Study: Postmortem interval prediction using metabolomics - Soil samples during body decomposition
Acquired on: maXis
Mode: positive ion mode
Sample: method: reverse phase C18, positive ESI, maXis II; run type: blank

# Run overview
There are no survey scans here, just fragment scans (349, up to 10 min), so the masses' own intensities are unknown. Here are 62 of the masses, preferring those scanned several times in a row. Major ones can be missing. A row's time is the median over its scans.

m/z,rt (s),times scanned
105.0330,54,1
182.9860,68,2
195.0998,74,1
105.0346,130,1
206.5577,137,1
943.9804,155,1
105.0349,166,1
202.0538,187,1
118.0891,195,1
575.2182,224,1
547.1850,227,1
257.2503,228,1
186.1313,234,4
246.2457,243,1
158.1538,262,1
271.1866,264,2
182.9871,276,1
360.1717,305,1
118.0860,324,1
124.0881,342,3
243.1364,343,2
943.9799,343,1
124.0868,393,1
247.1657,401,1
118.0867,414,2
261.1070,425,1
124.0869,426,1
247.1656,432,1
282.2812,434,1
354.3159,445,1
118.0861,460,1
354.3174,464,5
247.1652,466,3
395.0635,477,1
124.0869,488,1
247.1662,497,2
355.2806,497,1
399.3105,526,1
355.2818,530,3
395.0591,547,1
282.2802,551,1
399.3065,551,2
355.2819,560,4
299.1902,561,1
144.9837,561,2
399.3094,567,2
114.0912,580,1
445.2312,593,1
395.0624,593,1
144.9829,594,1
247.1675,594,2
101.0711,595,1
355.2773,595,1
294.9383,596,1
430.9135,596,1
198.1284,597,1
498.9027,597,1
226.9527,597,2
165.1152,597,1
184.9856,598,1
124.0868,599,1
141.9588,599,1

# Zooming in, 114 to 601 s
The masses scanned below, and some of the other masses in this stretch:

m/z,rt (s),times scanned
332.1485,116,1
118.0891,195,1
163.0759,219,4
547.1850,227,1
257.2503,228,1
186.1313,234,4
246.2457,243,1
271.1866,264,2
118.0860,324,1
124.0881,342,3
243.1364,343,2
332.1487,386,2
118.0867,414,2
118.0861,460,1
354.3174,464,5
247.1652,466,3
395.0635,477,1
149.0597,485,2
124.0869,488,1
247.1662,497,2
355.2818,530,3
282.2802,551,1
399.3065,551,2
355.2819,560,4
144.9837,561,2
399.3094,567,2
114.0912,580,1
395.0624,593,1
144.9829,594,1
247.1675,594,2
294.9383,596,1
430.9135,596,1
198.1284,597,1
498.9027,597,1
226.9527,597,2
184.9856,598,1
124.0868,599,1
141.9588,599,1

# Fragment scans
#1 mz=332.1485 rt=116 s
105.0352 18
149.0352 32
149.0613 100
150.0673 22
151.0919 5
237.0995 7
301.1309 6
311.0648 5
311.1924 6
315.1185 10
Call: Ion formula C18H22NO5+; adduct and structure open.
Annotated peaks:
  149.0613 C9H9O2+
  105.0352 C7H5O+

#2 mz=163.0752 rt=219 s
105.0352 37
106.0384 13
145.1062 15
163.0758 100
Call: Ion formula C10H11O2+; adduct and structure open.
Possible structures for C10H10O2 [M+H]+ (probability):
  Benzoylacetone, CC(=O)CC(=O)c1ccccc1, p=9%
  3-methoxy-1-phenylprop-2-en-1-one, COC=CC(=O)c1ccccc1, p=6%
  Allyl benzoate, C=CCOC(=O)c1ccccc1, p=3%
  none of these, p=82%
Annotated peaks:
  163.0758 C10H11O2+ precursor
  105.0352 C7H5O+ loss of C3H6O

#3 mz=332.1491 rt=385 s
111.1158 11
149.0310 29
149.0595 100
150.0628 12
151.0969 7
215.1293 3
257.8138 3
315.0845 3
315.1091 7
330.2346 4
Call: Ion formula C18H22NO5+; adduct and structure open.
Annotated peaks:
  151.0969 C6H15O4+
  149.0595 C9H9O2+
  111.1158 C8H15+

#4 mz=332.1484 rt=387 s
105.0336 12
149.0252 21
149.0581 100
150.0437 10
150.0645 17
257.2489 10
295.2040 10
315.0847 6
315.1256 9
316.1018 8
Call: Ion formula C18H22NO5+; adduct and structure open.
Annotated peaks:
  315.1256 C18H19O5+ loss of NH3
  149.0581 C9H9O2+
  105.0336 C7H5O+

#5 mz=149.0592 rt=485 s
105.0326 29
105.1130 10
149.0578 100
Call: Ion formula C9H9O2+; adduct and structure open. Possibly formed in the source.
Annotated peaks:
  149.0578 C9H9O2+ precursor
  105.0326 C7H5O+ loss of C2H4O

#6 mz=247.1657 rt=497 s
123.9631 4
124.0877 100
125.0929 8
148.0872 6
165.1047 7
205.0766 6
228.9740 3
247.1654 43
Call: Ion formula C12H19N6+; adduct and structure open.
Annotated peaks:
  247.1654 C12H19N6+ precursor
  148.0872 C8H10N3+ loss of C4H9N3
  124.0877 C6H10N3+

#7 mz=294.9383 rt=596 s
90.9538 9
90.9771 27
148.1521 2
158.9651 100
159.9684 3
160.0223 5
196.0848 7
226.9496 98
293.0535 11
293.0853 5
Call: Reads as salt cluster ion.

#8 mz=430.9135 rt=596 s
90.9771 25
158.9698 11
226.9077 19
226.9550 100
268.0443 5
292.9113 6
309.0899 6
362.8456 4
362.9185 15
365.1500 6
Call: Reads as salt cluster ion. A better scan would help confirm this.

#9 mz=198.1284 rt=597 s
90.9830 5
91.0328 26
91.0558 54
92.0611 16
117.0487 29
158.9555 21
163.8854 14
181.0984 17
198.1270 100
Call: Best ion formula, uncertain: C14H16N+.

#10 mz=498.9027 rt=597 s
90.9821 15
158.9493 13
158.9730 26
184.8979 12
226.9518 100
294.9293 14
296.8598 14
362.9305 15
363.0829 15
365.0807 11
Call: Reads as salt cluster ion. A better scan would help confirm this.

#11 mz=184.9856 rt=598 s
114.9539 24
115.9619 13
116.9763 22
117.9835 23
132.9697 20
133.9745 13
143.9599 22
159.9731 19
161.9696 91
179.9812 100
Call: Reads as inorganic or metal-containing ion.

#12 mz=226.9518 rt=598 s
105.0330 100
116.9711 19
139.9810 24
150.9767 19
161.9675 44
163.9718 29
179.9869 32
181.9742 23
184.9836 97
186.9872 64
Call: Reads as salt cluster ion. A better scan would help confirm this.

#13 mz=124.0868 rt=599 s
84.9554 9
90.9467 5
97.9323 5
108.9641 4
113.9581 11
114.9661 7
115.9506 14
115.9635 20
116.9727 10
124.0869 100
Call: Reads as inorganic or metal-containing ion.

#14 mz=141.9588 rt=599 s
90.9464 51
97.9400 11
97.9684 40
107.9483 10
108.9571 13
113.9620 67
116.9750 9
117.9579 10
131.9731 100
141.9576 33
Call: Reads as inorganic or metal-containing ion.

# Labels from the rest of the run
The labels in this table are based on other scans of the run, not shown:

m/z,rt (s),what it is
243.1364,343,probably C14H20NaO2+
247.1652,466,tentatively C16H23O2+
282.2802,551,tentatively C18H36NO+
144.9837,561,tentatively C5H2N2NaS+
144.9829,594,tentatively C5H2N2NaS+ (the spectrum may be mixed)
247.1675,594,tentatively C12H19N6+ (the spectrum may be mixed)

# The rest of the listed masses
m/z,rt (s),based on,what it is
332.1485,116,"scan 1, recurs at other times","C18H22NO5+ (perhaps background, or a peak's tail)"
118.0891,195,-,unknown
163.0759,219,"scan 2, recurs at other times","C10H11O2+ (perhaps background, or a peak's tail)"
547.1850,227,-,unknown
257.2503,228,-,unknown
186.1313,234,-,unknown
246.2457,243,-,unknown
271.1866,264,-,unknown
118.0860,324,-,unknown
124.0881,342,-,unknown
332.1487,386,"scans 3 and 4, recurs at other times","C18H22NO5+ (perhaps background, or a peak's tail)"
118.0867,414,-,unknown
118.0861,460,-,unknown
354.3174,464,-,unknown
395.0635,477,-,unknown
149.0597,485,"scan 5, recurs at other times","probably C9H9O2+ (perhaps background, or a peak's tail)"
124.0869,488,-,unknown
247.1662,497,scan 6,C12H19N6+
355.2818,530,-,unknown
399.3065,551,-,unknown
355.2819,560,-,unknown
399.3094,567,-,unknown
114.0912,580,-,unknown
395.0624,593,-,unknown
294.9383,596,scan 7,probably a salt cluster ion
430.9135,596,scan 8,probably a salt cluster ion
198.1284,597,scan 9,tentatively C14H16N+
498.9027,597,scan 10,probably a salt cluster ion
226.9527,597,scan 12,probably a salt cluster ion
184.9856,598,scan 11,probably an inorganic or metal-containing ion
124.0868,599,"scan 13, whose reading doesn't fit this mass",unknown
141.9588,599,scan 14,probably an inorganic or metal-containing ion